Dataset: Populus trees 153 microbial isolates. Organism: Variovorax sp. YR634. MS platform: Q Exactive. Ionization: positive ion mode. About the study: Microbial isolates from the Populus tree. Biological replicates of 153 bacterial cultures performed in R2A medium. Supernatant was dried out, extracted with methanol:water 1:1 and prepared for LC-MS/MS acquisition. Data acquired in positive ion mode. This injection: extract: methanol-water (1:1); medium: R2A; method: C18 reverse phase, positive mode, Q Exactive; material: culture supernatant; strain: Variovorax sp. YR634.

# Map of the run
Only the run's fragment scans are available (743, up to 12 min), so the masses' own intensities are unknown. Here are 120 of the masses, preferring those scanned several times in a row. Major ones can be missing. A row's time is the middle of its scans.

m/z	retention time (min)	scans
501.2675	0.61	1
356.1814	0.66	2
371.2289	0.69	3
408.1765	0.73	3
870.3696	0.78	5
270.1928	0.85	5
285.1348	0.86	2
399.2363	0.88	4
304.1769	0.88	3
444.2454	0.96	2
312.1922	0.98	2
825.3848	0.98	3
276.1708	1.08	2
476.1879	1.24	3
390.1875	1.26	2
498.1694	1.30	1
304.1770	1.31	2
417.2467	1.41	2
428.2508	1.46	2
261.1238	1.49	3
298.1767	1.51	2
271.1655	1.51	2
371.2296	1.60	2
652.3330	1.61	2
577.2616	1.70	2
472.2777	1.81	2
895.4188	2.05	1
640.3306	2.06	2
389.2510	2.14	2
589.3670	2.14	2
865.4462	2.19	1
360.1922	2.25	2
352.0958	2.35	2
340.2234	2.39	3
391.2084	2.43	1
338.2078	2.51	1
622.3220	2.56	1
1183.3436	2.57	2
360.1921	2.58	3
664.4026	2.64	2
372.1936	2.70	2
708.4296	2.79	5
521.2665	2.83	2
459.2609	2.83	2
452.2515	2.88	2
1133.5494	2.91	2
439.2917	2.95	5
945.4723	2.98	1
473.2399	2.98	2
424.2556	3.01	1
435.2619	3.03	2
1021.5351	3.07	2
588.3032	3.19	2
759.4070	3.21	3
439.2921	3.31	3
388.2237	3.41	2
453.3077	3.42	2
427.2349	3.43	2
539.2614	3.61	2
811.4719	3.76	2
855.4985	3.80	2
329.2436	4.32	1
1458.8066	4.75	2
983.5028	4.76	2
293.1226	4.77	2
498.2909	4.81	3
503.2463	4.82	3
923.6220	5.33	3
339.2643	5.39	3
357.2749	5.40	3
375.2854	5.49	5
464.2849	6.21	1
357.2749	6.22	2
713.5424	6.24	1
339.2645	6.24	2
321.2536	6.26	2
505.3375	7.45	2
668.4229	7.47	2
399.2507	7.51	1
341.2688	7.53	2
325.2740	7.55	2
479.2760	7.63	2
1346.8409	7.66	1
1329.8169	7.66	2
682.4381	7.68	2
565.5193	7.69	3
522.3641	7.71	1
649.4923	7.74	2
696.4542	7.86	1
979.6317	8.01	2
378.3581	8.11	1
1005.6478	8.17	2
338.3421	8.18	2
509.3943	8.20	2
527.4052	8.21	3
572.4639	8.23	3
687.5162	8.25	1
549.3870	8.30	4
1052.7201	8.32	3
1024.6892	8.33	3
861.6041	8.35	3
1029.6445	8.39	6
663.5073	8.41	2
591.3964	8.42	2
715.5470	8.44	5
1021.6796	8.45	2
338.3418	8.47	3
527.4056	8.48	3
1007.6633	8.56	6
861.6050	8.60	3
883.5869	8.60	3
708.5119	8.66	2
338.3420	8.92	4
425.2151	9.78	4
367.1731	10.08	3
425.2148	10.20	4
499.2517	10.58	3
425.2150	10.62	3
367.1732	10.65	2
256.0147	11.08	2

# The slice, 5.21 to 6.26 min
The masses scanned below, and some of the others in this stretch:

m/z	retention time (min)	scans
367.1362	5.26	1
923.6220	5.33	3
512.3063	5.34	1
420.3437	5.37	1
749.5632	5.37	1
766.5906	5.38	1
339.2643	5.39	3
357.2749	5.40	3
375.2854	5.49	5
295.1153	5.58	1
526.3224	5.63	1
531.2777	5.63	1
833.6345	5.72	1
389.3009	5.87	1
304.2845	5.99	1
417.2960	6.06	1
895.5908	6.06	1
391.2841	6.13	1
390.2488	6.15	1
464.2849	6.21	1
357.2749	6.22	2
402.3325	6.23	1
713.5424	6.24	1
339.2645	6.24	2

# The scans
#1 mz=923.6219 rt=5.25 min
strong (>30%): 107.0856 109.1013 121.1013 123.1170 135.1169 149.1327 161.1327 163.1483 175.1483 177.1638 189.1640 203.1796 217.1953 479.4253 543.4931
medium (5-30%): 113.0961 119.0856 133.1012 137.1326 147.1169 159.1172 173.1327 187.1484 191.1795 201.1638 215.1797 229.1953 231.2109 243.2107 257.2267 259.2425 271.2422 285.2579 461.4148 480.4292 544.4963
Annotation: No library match. No formula scored well. Small ions: 173.1327 C13H17+, 163.1483 C12H19+, 161.1327 C12H17+, 159.1172 C12H15+, 149.1327 C11H17+, 147.1169 C11H15+, 137.1326 C10H17+, 135.1169 C10H15+, 133.1012 C10H13+, 123.1170 C9H15+, 121.1013 C9H13+, 119.0856 C9H11+, 113.0961 C7H13O+, 109.1013 C8H13+, 107.0856 C8H11+.

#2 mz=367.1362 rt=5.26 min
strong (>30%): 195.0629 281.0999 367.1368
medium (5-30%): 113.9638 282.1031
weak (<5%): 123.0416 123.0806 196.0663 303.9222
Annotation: The ion is C16H24NaO8+. Estimated probability 0.97.
Annotated peaks: m/z 367.1368 C16H24NaO8+ (precursor); m/z 281.0999 C12H18NaO6+ (loss of C4H6O2); m/z 195.0629 C8H12NaO4+ (loss of C8H12O4)

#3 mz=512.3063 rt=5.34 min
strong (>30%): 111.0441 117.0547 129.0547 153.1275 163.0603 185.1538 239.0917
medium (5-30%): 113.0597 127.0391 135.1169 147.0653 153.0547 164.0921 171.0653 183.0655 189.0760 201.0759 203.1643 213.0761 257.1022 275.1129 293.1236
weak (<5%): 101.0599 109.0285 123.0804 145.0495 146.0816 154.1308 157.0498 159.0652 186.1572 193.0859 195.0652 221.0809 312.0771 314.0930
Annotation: Ion C23H46NO11+, likely [M+NH4]+ of C23H42O11; structure open. Estimated probability 1.00. Class: Fatty Acyls.
Annotated peaks: m/z 293.1236 C12H21O8+; m/z 275.1129 C12H19O7+; m/z 257.1022 C12H17O6+; m/z 239.0917 C12H15O5+; m/z 213.0761 C10H13O5+; m/z 203.1643 C11H23O3+; m/z 201.0759 C9H13O5+; m/z 189.0760 C8H13O5+; m/z 185.1538 C11H21O2+; m/z 183.0655 C9H11O4+; m/z 171.0653 C8H11O4+; m/z 164.0921 C6H14NO4+; m/z 163.0603 C6H11O5+; m/z 157.0498 C7H9O4+; m/z 153.1275 C10H17O+; m/z 153.0547 C8H9O3+; m/z 147.0653 C6H11O4+; m/z 135.1169 C10H15+; m/z 129.0547 C6H9O3+; m/z 127.0391 C6H7O3+; m/z 117.0547 C5H9O3+; m/z 113.0597 C6H9O2+; m/z 111.0441 C6H7O2+; m/z 101.0599 C5H9O2+

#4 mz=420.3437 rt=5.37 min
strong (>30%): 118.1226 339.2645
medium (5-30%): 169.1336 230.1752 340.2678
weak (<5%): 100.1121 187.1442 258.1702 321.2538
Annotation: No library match. Formula candidates: C21H46N3O5+, score 0.71. If right, neutral C21H45N3O5, [M+H]+. Assuming C21H46N3O5+: assigned ions: 339.2645 C19H35N2O3+, 230.1752 C12H24NO3+, 169.1336 C9H17N2O+, 118.1226 C6H16NO+.

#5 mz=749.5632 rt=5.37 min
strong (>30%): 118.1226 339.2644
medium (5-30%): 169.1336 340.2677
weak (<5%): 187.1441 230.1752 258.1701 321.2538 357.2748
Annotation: The ion is C38H77N4O10+. Estimated probability 0.95. Class: Carboxylic acids and derivatives.
Annotated peaks: m/z 339.2644 C19H35N2O3+; m/z 258.1701 C13H24NO4+; m/z 230.1752 C12H24NO3+; m/z 169.1336 C9H17N2O+; m/z 118.1226 C6H16NO+

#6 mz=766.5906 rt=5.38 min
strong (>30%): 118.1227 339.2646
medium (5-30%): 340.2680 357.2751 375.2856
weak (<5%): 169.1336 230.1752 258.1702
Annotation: Ion formula probably C38H80N5O10+. This ion alone may not settle the call. Estimated probability 0.85.
Annotated peaks: m/z 375.2856 C19H39N2O5+; m/z 357.2751 C19H37N2O4+; m/z 339.2646 C19H35N2O3+; m/z 258.1702 C13H24NO4+; m/z 118.1227 C6H16NO+

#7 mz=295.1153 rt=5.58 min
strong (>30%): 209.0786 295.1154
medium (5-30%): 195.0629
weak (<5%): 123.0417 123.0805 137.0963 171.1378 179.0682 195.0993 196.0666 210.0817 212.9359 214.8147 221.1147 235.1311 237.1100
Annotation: Ion C13H20NaO6+, likely [M+Na]+ of C13H20O6; structure open. Estimated probability 0.96.
Ranked candidates for C13H20O6 [M+Na]+: CC1CCC(=O)OC(C)CC(=O)OC(C)CC(=O)O1 (in silico), p=0.09; CCC1CC(=O)OC(C)CC(=O)OC(C)CC(=O)O1, p=0.06; other, p=0.85
Annotated peaks: m/z 295.1154 C13H20NaO6+ (precursor); m/z 237.1100 C11H18NaO4+ (loss of C2H2O2); m/z 209.0786 C9H14NaO4+ (loss of C4H6O2); m/z 195.0993 C9H16NaO3+ (loss of C4H4O3); m/z 195.0629 C8H12NaO4+ (loss of C5H8O2); m/z 171.1378 C10H19O2+ (loss of C3HNaO4); m/z 123.0805 C8H11O+ (loss of C5H9NaO5); m/z 123.0417 C5H8NaO2+ (loss of C8H12O4)

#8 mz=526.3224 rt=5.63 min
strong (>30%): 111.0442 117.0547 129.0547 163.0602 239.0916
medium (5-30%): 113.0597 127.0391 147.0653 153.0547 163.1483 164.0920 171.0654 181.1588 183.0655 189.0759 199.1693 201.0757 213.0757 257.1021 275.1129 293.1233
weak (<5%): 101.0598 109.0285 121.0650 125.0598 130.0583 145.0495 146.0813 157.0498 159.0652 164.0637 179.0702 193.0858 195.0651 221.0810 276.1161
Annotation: Ion formula probably C24H48NO11+. Estimated probability 0.60.
Ranked candidates for C24H44O11 [M+NH4]+: OCC1OC(OC2C(CO)OC(OCCCCCCC3CCCCC3)C(O)C2O)C(O)C(O)C1O, p=0.37; other, p=0.63
Annotated peaks: m/z 293.1233 C12H21O8+; m/z 275.1129 C12H19O7+; m/z 257.1021 C12H17O6+; m/z 239.0916 C12H15O5+; m/z 213.0757 C10H13O5+; m/z 201.0757 C9H13O5+; m/z 199.1693 C12H23O2+; m/z 189.0759 C8H13O5+; m/z 183.0655 C9H11O4+; m/z 181.1588 C12H21O+; m/z 171.0654 C8H11O4+; m/z 164.0920 C6H14NO4+; m/z 163.1483 C12H19+; m/z 163.0602 C6H11O5+; m/z 157.0498 C7H9O4+; m/z 153.0547 C8H9O3+; m/z 147.0653 C6H11O4+; m/z 129.0547 C6H9O3+; m/z 127.0391 C6H7O3+; m/z 117.0547 C5H9O3+; m/z 113.0597 C6H9O2+; m/z 111.0442 C6H7O2+; m/z 109.0285 C6H5O2+

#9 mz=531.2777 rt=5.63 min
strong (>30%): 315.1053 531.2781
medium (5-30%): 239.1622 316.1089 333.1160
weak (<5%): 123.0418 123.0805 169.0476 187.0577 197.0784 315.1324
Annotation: Ion formula probably C24H44NaO11+. Estimated probability 0.81.
Ranked candidates for C24H44O11 [M+Na]+: CCCCCCCCCC(CC(=O)O)OC1OC(C)C(O)C(O)C1OC1OC(C)C(O)C(O)C1O, p=0.17; other, p=0.83
Annotated peaks: m/z 531.2781 C24H44NaO11+ (precursor); m/z 333.1160 C12H22NaO9+ (loss of C12H22O2); m/z 315.1053 C12H20NaO8+; m/z 239.1622 C12H24NaO3+; m/z 187.0577 C6H12NaO5+; m/z 169.0476 C6H10NaO4+

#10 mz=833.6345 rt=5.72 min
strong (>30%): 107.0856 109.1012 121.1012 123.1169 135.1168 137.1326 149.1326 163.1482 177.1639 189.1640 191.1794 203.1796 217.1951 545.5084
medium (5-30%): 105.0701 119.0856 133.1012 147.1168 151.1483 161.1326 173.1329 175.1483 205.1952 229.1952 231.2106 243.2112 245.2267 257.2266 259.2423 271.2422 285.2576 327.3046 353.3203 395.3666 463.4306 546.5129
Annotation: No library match. No formula scored well. Small ions: 173.1329 C13H17+, 163.1482 C12H19+, 161.1326 C12H17+, 151.1483 C11H19+, 149.1326 C11H17+, 147.1168 C11H15+, 137.1326 C10H17+, 135.1168 C10H15+, 133.1012 C10H13+, 123.1169 C9H15+, 121.1012 C9H13+, 119.0856 C9H11+, 109.1012 C8H13+, 107.0856 C8H11+, 105.0701 C8H9+.

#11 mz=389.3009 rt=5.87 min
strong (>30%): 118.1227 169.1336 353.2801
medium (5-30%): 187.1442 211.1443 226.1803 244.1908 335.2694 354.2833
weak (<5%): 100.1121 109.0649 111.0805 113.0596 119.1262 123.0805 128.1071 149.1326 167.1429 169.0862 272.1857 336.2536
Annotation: Ion formula probably C20H41N2O5+. This scan alone may not settle the call. Estimated probability 0.52.
Annotated peaks: m/z 353.2801 C20H37N2O3+ (loss of 2 H2O); m/z 335.2694 C20H35N2O2+ (loss of 3 H2O); m/z 272.1857 C14H26NO4+ (loss of C6H15NO); m/z 244.1908 C13H26NO3+ (loss of C7H15NO2); m/z 226.1803 C13H24NO2+ (loss of C7H17NO3); m/z 211.1443 C11H19N2O2+; m/z 187.1442 C9H19N2O2+; m/z 169.1336 C9H17N2O+; m/z 118.1227 C6H16NO+

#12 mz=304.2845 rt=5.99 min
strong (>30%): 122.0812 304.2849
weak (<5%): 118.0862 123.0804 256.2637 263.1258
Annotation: [M+H]+ of C17H37NO3; a weak lead is N,N-bis(2-hydroxyethyl)tridecan-1-amine oxide, CCCCCCCCCCCCC[N+]([O-])(CCO)CCO or something close to it. Estimated probability 0.69. Class: Organonitrogen compounds.
Annotated peaks: m/z 304.2849 C17H38NO3+ (precursor); m/z 122.0812 C4H12NO3+ (loss of C13H26)

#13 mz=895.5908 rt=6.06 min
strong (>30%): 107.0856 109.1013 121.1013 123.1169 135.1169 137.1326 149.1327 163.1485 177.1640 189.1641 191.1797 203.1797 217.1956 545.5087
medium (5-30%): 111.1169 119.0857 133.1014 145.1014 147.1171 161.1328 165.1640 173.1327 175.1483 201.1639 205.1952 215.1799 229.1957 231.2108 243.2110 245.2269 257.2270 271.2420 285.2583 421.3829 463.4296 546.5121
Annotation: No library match. No formula scored well. Small ions: 173.1327 C13H17+, 165.1640 C12H21+, 163.1485 C12H19+, 161.1328 C12H17+, 149.1327 C11H17+, 147.1171 C11H15+, 145.1014 C11H13+, 137.1326 C10H17+, 135.1169 C10H15+, 133.1014 C10H13+, 123.1169 C9H15+, 121.1013 C9H13+, 119.0857 C9H11+, 111.1169 C8H15+, 109.1013 C8H13+, 107.0856 C8H11+.

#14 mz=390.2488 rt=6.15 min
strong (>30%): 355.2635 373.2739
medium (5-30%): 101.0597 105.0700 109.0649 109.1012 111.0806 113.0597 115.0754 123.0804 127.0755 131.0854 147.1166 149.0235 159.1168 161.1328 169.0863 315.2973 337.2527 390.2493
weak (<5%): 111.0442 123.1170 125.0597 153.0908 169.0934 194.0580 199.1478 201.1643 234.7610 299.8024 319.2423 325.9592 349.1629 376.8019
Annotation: Ion formula probably C19H36NO7+. This scan alone may not settle the call. Much of the strong signal is not assigned to this ion.

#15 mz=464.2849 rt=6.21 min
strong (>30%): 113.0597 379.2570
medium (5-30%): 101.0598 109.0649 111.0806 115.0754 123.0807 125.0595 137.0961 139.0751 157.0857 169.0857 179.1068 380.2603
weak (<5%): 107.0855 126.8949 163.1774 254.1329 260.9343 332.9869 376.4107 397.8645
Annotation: The ion is C22H42NO9+. This scan alone may not settle the call. Estimated probability 0.92.
Annotated peaks: m/z 179.1068 C11H15O2+; m/z 169.0857 C9H13O3+; m/z 157.0857 C8H13O3+; m/z 139.0751 C8H11O2+; m/z 137.0961 C9H13O+; m/z 125.0595 C7H9O2+; m/z 123.0807 C8H11O+; m/z 115.0754 C6H11O2+; m/z 113.0597 C6H9O2+; m/z 111.0806 C7H11O+; m/z 109.0649 C7H9O+; m/z 107.0855 C8H11+; m/z 101.0598 C5H9O2+

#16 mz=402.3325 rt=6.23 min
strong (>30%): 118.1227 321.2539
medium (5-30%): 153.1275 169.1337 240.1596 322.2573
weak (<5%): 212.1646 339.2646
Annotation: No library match. Formula candidates: C21H44N3O4+, score 0.17. Small ions: 169.1337 C9H17N2O+, 153.1275 C10H17O+, 118.1227 C6H16NO+.

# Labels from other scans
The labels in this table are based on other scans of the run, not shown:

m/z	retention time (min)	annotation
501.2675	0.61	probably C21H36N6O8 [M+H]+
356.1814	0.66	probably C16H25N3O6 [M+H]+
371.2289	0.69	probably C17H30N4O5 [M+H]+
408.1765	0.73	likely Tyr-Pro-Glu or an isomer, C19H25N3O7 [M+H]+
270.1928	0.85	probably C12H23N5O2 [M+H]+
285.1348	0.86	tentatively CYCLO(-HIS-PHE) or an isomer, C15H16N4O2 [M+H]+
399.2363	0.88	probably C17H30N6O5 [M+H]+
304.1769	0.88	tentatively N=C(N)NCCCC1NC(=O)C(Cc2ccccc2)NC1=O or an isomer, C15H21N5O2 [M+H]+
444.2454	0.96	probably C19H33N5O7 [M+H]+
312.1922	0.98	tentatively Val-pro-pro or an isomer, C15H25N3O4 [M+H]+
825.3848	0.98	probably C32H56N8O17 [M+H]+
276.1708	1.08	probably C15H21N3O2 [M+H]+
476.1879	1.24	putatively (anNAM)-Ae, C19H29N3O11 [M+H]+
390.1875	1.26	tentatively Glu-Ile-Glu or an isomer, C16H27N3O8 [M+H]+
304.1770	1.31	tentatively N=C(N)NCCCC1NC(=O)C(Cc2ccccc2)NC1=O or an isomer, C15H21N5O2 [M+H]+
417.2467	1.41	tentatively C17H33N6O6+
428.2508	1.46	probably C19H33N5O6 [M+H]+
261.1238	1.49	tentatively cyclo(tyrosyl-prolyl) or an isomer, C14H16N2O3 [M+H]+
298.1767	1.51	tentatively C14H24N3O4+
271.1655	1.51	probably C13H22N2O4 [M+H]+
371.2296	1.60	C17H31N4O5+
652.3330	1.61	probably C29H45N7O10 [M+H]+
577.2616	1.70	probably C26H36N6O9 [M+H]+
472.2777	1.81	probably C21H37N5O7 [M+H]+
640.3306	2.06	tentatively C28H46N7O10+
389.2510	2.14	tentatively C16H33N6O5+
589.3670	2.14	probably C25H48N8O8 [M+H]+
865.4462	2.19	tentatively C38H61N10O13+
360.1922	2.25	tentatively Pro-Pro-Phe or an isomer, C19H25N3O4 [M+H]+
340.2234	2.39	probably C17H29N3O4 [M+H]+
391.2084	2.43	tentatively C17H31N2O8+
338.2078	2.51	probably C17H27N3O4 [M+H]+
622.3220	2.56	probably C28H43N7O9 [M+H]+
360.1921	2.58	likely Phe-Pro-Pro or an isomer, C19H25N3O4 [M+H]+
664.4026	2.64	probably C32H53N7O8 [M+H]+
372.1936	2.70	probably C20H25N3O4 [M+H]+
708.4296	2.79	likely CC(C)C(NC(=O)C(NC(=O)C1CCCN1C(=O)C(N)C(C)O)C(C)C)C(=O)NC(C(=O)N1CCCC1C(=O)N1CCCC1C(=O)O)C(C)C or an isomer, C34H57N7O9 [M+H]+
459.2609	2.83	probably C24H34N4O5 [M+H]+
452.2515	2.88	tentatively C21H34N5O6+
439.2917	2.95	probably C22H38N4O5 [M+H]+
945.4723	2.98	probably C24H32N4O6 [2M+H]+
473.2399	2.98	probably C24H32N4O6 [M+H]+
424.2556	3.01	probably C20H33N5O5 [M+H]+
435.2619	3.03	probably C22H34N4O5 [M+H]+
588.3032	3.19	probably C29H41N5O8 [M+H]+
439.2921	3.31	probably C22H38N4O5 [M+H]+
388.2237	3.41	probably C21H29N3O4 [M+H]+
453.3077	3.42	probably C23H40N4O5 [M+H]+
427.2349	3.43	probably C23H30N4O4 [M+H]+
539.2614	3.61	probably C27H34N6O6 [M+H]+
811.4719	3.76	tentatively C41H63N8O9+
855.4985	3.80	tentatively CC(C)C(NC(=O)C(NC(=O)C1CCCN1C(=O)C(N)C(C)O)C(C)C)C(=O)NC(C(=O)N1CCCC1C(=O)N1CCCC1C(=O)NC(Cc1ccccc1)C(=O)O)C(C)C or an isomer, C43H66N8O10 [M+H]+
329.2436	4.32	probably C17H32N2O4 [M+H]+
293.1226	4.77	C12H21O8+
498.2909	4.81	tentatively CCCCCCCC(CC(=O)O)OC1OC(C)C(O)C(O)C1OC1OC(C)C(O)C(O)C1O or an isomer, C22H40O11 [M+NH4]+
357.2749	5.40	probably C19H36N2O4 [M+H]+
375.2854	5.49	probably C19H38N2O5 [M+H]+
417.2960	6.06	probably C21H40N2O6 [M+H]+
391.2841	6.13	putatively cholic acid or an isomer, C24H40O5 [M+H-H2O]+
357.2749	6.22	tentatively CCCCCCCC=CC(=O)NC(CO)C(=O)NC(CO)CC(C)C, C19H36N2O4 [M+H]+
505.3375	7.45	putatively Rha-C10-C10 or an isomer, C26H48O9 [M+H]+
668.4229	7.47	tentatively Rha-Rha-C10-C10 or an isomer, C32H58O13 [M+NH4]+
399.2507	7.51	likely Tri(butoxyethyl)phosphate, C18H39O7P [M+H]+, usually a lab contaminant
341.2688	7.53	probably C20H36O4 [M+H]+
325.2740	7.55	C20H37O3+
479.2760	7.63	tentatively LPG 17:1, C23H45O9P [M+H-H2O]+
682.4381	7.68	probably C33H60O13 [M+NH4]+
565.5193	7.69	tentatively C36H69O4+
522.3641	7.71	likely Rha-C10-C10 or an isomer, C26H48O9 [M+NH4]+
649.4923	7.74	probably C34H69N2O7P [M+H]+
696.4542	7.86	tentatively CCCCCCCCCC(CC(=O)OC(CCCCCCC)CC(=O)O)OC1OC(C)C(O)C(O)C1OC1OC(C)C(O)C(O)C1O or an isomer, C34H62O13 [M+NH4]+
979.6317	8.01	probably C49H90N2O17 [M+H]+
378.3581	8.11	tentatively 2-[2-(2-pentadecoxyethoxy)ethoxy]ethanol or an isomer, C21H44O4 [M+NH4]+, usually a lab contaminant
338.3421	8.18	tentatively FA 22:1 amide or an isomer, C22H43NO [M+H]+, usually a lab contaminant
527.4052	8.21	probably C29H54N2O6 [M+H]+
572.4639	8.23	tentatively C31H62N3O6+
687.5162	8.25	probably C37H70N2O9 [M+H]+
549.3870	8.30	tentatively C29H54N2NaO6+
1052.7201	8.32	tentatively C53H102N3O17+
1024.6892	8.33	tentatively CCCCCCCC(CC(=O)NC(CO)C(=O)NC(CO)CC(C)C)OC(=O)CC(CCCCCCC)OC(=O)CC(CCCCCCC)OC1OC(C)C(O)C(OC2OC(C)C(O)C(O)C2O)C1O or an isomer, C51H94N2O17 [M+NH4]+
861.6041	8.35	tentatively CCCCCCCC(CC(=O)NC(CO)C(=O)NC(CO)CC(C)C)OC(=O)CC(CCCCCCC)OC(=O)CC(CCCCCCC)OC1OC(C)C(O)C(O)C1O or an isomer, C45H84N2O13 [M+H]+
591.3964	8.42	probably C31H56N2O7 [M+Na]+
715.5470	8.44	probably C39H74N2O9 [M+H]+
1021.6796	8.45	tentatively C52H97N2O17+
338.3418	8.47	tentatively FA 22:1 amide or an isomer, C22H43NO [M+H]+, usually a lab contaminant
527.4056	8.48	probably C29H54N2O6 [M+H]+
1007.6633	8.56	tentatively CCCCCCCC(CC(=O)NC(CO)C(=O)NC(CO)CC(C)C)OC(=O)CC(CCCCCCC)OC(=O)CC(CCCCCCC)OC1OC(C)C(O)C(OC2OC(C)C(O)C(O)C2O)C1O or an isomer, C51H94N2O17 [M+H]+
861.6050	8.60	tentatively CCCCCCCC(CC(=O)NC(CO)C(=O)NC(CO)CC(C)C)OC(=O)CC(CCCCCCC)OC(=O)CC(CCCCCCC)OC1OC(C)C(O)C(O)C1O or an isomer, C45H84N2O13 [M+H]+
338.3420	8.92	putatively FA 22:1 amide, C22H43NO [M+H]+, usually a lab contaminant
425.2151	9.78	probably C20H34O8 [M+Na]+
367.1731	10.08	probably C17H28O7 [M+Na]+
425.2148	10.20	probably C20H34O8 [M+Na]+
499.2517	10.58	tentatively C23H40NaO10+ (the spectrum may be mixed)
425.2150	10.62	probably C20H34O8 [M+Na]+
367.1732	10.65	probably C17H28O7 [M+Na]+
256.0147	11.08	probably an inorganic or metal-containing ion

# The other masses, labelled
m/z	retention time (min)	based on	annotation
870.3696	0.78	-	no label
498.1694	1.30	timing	probably [M+Na]+ of the molecule that gives 476.1879 (putatively (anNAM)-Ae)
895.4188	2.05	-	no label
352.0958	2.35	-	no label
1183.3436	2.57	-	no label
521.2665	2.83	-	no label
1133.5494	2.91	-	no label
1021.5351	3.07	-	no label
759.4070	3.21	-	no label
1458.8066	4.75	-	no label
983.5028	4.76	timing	probably [2M+Na]+ of the molecule that gives 498.2909 (C22H40O11)
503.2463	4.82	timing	probably [M+Na]+ of the molecule that gives 498.2909 (C22H40O11)
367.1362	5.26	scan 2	C16H24NaO8+
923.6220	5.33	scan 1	no label
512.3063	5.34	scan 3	probably C23H42O11 [M+NH4]+
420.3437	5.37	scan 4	no label
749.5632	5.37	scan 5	C38H77N4O10+
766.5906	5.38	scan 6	tentatively C38H80N5O10+
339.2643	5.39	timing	probably [M+H-H2O]+ of the molecule that gives 357.2749 (C19H36N2O4)
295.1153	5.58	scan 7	probably C13H20O6 [M+Na]+
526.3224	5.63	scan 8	tentatively C24H48NO11+
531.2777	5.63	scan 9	tentatively C24H44NaO11+
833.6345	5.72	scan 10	no label
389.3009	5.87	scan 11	tentatively C20H41N2O5+
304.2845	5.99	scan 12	tentatively N,N-bis(2-hydroxyethyl)tridecan-1-amine oxide or an isomer, C17H37NO3 [M+H]+, usually a lab contaminant
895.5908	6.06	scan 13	no label
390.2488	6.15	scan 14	tentatively C19H36NO7+ (the spectrum may be mixed)
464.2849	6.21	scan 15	probably C22H42NO9+
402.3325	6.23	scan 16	no label
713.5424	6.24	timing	probably [2M+H]+ of the molecule that gives 357.2749 (tentatively CCCCCCCC=CC(=O)NC(CO)C(=O)NC(CO)CC(C)C)
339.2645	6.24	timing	probably [M+H-H2O]+ of the molecule that gives 357.2749 (tentatively CCCCCCCC=CC(=O)NC(CO)C(=O)NC(CO)CC(C)C)
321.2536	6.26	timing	probably [M+H-2H2O]+ of the molecule that gives 357.2749 (tentatively CCCCCCCC=CC(=O)NC(CO)C(=O)NC(CO)CC(C)C)
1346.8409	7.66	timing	probably [2M+NH4]+ of the molecule that gives 682.4381 (C33H60O13)
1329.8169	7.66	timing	probably [2M+H]+ of the molecule that gives 682.4381 (C33H60O13)
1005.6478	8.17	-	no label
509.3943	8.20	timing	probably [M+H-H2O]+ of the molecule that gives 527.4052 (C29H54N2O6)
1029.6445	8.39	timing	probably [M+Na]+ of the molecule that gives 1024.6892 (C51H94N2O17)
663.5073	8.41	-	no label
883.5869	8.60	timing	probably [M+Na]+ of the molecule that gives 861.6050 (C45H84N2O13)
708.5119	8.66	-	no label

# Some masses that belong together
- At 1.24 min, 2 masses probably come from one molecule, putatively (anNAM)-Ae (C19H29N3O11): 476.1879 [M+H]+ and 498.1694 [M+Na]+.
- At 4.81 min, 3 masses probably come from one molecule, tentatively CCCCCCCC(CC(=O)O)OC1OC(C)C(O)C(O)C1OC1OC(C)C(O)C(O)C1O or an isomer (C22H40O11): 498.2909 [M+NH4]+, 503.2463 [M+Na]+ and 983.5028 [2M+Na]+.
- At 5.40 min, 2 masses probably come from one molecule, C19H36N2O4: 357.2749 [M+H]+ and 339.2643 [M+H-H2O]+.
- At 6.22 min, 4 masses probably come from one molecule, tentatively CCCCCCCC=CC(=O)NC(CO)C(=O)NC(CO)CC(C)C (C19H36N2O4): 357.2749 [M+H]+, 339.2645 [M+H-H2O]+, 321.2536 [M+H-2H2O]+ and 713.5424 [2M+H]+.
- At 7.68 min, 3 masses probably come from one molecule, C33H60O13: 682.4381 [M+NH4]+, 1329.8169 [2M+H]+ and 1346.8409 [2M+NH4]+.
- At 8.21 min, 2 masses probably come from one molecule, C29H54N2O6: 527.4052 [M+H]+ and 509.3943 [M+H-H2O]+.
- At 8.33 min, 2 masses probably come from one molecule, tentatively CCCCCCCC(CC(=O)NC(CO)C(=O)NC(CO)CC(C)C)OC(=O)CC(CCCCCCC)OC(=O)CC(CCCCCCC)OC1OC(C)C(O)C(OC2OC(C)C(O)C(O)C2O)C1O or an isomer (C51H94N2O17): 1024.6892 [M+NH4]+ and 1029.6445 [M+Na]+.
- At 8.60 min, 2 masses probably come from one molecule, tentatively CCCCCCCC(CC(=O)NC(CO)C(=O)NC(CO)CC(C)C)OC(=O)CC(CCCCCCC)OC(=O)CC(CCCCCCC)OC1OC(C)C(O)C(O)C1O or an isomer (C45H84N2O13): 861.6050 [M+H]+ and 883.5869 [M+Na]+.